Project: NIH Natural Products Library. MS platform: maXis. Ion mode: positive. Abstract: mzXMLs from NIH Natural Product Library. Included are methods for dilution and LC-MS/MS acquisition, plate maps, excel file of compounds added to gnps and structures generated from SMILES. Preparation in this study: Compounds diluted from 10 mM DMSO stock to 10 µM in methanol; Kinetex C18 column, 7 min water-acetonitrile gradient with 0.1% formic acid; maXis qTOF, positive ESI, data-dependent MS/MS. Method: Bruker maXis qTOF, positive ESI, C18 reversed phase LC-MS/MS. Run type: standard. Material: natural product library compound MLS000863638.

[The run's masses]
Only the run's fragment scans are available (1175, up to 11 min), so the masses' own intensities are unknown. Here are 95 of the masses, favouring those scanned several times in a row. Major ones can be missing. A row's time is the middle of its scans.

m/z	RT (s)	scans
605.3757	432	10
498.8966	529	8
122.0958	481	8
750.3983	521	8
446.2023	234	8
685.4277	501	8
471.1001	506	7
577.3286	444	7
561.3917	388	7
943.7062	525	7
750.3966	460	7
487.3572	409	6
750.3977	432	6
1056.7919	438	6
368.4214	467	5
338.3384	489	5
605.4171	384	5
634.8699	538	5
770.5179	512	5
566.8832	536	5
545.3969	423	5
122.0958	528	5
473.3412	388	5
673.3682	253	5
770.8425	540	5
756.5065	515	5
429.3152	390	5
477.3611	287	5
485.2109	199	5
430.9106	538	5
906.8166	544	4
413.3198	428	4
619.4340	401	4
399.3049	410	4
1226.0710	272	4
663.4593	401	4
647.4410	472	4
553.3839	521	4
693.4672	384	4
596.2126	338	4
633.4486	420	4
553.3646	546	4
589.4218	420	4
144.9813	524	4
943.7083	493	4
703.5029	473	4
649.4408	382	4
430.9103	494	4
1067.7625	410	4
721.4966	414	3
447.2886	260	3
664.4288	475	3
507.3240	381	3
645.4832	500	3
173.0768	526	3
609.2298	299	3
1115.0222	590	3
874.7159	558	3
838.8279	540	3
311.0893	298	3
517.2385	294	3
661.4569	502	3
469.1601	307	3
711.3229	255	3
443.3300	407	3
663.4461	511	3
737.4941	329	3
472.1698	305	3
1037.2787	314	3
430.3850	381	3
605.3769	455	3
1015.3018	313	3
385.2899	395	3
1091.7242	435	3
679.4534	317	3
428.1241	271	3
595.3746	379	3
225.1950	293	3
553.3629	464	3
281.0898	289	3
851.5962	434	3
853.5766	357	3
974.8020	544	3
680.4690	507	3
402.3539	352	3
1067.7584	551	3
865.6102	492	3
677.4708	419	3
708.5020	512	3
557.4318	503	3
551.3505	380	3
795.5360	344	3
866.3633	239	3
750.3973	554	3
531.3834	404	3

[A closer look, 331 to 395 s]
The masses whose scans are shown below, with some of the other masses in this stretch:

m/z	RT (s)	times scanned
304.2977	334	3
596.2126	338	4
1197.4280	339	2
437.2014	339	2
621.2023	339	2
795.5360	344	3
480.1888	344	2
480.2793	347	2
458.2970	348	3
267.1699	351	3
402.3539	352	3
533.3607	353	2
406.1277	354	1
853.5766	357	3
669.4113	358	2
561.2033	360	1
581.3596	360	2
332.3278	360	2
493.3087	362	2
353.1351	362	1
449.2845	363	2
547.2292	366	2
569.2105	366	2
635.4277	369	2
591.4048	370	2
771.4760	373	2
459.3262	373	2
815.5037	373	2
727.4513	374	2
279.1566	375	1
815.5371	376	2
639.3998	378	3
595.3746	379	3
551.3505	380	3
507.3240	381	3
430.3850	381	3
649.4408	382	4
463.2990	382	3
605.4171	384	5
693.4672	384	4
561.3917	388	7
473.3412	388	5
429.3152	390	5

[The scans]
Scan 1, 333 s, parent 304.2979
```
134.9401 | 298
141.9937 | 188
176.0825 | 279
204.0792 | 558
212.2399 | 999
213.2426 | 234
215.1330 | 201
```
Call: Tentatively Benzododecinium, CCCCCCCCCCCC[N+](C)(C)Cc1ccccc1 or a related isomer (C21H38N, [M]+). Some main peaks are unassigned, so the spectrum may be mixed.

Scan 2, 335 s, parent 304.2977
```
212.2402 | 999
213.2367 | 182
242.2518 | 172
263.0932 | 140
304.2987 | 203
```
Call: Best ion formula, uncertain: C21H38N+.
Peak formulas, by exact mass: 212.2402: C14H30N+ (loss of C7H8) | 304.2987: C21H38N+ (precursor)

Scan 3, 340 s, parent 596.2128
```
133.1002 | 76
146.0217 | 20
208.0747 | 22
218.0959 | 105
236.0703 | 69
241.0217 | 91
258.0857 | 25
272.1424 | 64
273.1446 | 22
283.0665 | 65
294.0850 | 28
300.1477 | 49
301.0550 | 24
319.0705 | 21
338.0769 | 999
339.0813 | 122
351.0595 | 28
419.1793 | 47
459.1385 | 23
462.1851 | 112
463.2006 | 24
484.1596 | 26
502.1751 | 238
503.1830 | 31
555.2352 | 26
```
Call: Formula candidates: C31H34NO11+, score 0.14.

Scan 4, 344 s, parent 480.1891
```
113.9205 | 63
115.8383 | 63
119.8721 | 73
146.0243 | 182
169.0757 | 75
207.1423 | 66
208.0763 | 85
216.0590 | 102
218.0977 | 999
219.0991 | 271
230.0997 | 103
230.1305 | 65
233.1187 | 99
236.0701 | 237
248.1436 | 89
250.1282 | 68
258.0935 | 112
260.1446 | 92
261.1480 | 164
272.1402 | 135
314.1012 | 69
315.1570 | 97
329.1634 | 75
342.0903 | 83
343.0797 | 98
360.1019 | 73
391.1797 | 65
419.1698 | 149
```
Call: Best ion formula, uncertain: C29H26N3O4+.
Peak formulas, by exact mass: 169.0757: C11H9N2+ | 208.0763: C14H10NO+ | 218.0977: C16H12N+ | 230.0997: C17H12N+ | 230.1305: C13H16N3O+ | 233.1187: C14H17O3+ | 236.0701: C15H10NO2+ | 248.1436: C18H18N+ | 258.0935: C18H12NO+ | 260.1446: C19H18N+ | 272.1402: C15H18N3O2+ | 342.0903: C20H12N3O3+ | 391.1797: C27H23N2O+ (loss of C2H3NO3)

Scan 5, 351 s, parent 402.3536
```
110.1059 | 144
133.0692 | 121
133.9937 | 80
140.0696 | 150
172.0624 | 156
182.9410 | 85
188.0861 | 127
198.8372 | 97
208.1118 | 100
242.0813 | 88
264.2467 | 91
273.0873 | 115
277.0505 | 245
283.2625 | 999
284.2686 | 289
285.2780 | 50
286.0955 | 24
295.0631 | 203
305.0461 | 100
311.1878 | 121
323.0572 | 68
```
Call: Best ion formula, uncertain: C23H48NO4+. A better scan would help confirm this.

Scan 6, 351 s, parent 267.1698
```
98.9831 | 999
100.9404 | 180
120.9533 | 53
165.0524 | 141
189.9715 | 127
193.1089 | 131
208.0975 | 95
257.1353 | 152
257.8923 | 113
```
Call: Best ion formula, uncertain: C12H28O4P+.
Peak formulas, by exact mass: 98.9831: H4O4P+
Ranked candidates for C12H27O4P [M+H]+: 14% Tributyl phosphate, CCCCOP(=O)(OCCCC)OCCCC | 86% none of these

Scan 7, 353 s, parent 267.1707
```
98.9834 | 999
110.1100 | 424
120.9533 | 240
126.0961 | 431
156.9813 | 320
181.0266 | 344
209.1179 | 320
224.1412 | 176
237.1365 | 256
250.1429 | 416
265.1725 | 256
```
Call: Composition C12H28O4P+; not identified further. A better scan would help confirm this. Some main peaks are unassigned, so the spectrum may be mixed.

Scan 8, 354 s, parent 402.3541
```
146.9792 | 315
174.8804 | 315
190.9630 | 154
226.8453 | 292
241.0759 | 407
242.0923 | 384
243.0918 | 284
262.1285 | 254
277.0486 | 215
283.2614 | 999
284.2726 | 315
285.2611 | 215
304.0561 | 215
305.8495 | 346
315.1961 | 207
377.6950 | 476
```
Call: Best ion formula, uncertain: C23H48NO4+. A better scan would help confirm this. Some main peaks are unassigned, so the spectrum may be mixed.

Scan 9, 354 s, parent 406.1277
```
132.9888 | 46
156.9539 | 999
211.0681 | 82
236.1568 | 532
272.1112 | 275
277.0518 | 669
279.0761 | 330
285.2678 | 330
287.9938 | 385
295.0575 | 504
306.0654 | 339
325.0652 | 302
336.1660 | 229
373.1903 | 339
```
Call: Best ion formula, uncertain: C23H21ClN3O2+. A better scan would help confirm this.

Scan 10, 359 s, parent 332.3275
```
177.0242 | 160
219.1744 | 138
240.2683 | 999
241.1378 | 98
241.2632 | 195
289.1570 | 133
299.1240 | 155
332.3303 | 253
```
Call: Tentatively Benzyl-dimethyl-tetradecylammonium, CCCCCCCCCCCCCC[N+](C)(C)Cc1ccccc1 or a related isomer (C23H42N, [M]+).
Peak formulas, by exact mass: 240.2683: C16H34N+ (loss of C7H8) | 332.3303: C23H42N+ (precursor)

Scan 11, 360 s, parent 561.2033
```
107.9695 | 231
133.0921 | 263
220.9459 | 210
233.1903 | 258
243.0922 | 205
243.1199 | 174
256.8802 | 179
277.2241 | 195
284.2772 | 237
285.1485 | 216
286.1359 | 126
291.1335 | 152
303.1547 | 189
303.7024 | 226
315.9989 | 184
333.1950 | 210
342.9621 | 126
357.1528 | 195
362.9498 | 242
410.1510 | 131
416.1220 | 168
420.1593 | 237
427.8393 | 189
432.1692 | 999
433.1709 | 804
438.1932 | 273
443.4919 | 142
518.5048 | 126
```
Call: Formula candidates: C23H37N4O8S2+, score 0.18.

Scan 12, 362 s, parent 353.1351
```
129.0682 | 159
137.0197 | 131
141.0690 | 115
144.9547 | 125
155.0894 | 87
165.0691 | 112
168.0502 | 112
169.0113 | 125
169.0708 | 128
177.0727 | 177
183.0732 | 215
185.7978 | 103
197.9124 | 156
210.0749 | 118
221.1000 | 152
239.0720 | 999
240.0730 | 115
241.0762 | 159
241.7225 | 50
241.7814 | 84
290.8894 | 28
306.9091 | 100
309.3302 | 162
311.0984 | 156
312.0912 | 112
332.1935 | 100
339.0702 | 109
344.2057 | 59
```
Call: Best ion formula, uncertain: C19H22NaO5+. Some main peaks are unassigned, so the spectrum may be mixed.

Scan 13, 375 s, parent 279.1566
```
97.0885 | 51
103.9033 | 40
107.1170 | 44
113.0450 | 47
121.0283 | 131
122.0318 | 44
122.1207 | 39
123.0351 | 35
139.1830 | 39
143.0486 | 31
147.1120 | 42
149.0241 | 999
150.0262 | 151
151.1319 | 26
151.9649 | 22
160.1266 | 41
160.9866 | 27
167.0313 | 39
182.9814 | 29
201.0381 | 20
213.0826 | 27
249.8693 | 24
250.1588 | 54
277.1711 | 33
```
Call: Likely formula C16H22O4 ([M+H]+, ion C16H23O4+).
Peak formulas, by exact mass: 121.0283: C7H5O2+ | 149.0241: C8H5O3+
Ranked candidates for C16H22O4 [M+H]+: 10% Diisobutyl phthalate, CC(C)COC(=O)c1ccccc1C(=O)OCC(C)C | 8% Octyl hydrogen phthalate, CCCCCCCCOC(=O)c1ccccc1C(=O)O | 5% Dibutyl phthalate, CCCCOC(=O)c1ccccc1C(=O)OCCCC | 77% none of these

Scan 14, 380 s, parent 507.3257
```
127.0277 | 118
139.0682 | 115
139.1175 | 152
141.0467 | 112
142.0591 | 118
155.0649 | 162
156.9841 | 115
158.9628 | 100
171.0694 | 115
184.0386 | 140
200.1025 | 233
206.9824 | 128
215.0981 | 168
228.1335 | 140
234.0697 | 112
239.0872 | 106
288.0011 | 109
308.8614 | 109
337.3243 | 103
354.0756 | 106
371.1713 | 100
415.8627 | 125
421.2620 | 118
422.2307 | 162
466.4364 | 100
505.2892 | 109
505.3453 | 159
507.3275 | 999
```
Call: Best ion formula, uncertain: C29H47O7+. A better scan would help confirm this.

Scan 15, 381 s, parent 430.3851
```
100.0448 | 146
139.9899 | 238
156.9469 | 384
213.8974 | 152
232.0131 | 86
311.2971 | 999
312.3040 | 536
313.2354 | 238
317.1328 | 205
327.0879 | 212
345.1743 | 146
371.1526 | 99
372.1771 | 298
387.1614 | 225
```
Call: Best ion formula, uncertain: C25H52NO4+. A better scan would help confirm this. Some main peaks are unassigned, so the spectrum may be mixed.

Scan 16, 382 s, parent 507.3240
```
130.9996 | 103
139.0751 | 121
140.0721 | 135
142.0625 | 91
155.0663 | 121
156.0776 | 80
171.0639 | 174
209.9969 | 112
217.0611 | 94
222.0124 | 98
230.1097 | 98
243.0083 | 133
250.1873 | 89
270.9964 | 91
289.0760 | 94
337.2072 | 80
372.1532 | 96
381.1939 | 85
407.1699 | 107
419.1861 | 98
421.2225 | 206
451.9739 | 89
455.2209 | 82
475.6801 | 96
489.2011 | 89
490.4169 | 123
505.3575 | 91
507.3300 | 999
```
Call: Best ion formula, uncertain: C29H47O7+. A better scan would help confirm this.

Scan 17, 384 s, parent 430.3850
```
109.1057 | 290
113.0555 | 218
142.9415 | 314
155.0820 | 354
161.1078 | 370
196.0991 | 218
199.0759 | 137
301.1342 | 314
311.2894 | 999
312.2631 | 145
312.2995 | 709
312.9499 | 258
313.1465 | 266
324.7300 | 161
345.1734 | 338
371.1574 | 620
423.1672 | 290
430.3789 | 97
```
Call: Best ion formula, uncertain: C25H52NO4+. A better scan would help confirm this. Some main peaks are unassigned, so the spectrum may be mixed.

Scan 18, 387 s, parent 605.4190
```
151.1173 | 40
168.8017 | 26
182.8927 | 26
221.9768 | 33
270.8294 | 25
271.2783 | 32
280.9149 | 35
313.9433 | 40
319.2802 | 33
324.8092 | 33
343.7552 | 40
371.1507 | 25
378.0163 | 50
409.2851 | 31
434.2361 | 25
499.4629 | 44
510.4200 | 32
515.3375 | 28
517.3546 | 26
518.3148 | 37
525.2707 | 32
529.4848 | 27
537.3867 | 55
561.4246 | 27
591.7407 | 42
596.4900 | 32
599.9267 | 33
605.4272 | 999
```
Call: Best ion formula, uncertain: C30H62NaO10+. This ion alone may not settle the call.

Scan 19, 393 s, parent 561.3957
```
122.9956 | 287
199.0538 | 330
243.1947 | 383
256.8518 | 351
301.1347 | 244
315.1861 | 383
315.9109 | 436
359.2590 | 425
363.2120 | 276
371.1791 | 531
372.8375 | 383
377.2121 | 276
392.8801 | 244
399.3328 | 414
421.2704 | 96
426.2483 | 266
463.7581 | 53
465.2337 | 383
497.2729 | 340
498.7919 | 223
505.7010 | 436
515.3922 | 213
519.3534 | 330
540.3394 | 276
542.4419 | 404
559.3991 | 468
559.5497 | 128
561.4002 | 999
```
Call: Precursor loses C3H6 to 519.3534, CH2O2 to 515.3922.

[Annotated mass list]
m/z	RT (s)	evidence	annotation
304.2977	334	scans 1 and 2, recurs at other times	tentatively Benzododecinium or an isomer, C21H38N [M]+ (the spectrum may be mixed), usually a lab contaminant (perhaps background, or a peak's tail)
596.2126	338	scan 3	not assigned
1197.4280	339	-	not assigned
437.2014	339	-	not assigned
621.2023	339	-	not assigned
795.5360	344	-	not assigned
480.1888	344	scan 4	tentatively C29H26N3O4+
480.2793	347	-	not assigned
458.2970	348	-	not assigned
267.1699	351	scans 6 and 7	tentatively C12H28O4P+
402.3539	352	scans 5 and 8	tentatively C23H48NO4+
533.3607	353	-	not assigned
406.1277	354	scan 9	tentatively C23H21ClN3O2+
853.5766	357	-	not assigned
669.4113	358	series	likely a PEG-type polymer or detergent, one of a series 44.026 Da apart in neutral mass
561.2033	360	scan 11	not assigned
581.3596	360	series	likely a PEG-type polymer or detergent, one of a series 44.026 Da apart in neutral mass
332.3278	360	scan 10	tentatively Benzyl-dimethyl-tetradecylammonium or an isomer, C23H42N [M]+, usually a lab contaminant
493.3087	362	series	likely a PEG-type polymer or detergent, one of a series 44.026 Da apart in neutral mass
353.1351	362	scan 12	tentatively C19H22NaO5+ (the spectrum may be mixed)
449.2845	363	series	likely a PEG-type polymer or detergent, one of a series 44.026 Da apart in neutral mass
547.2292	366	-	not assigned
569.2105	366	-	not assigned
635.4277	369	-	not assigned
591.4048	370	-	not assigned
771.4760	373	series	likely a PEG-type polymer or detergent, one of a series 44.026 Da apart in neutral mass
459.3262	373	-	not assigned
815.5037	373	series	likely a PEG-type polymer or detergent, one of a series 44.026 Da apart in neutral mass
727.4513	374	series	likely a PEG-type polymer or detergent, one of a series 44.026 Da apart in neutral mass
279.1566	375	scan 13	probably C16H22O4 [M+H]+
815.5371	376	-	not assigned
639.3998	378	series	likely a PEG-type polymer or detergent, one of a series 44.026 Da apart in neutral mass
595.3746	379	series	likely a PEG-type polymer or detergent, one of a series 44.026 Da apart in neutral mass
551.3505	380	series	likely a PEG-type polymer or detergent, one of a series 44.026 Da apart in neutral mass
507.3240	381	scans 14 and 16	tentatively C29H47O7+, in a PEG-type series, so probably a contaminant
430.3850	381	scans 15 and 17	tentatively C25H52NO4+ (the spectrum may be mixed)
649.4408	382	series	likely a PEG-type polymer or detergent, one of a series 44.026 Da apart in neutral mass
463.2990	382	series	likely a PEG-type polymer or detergent, one of a series 44.026 Da apart in neutral mass
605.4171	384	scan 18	tentatively C30H62NaO10+, in a PEG-type series, so probably a contaminant
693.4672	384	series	likely a PEG-type polymer or detergent, one of a series 44.026 Da apart in neutral mass
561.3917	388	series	likely a PEG-type polymer or detergent, one of a series 44.026 Da apart in neutral mass
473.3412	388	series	likely a PEG-type polymer or detergent, one of a series 44.026 Da apart in neutral mass
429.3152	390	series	likely a PEG-type polymer or detergent, one of a series 44.026 Da apart in neutral mass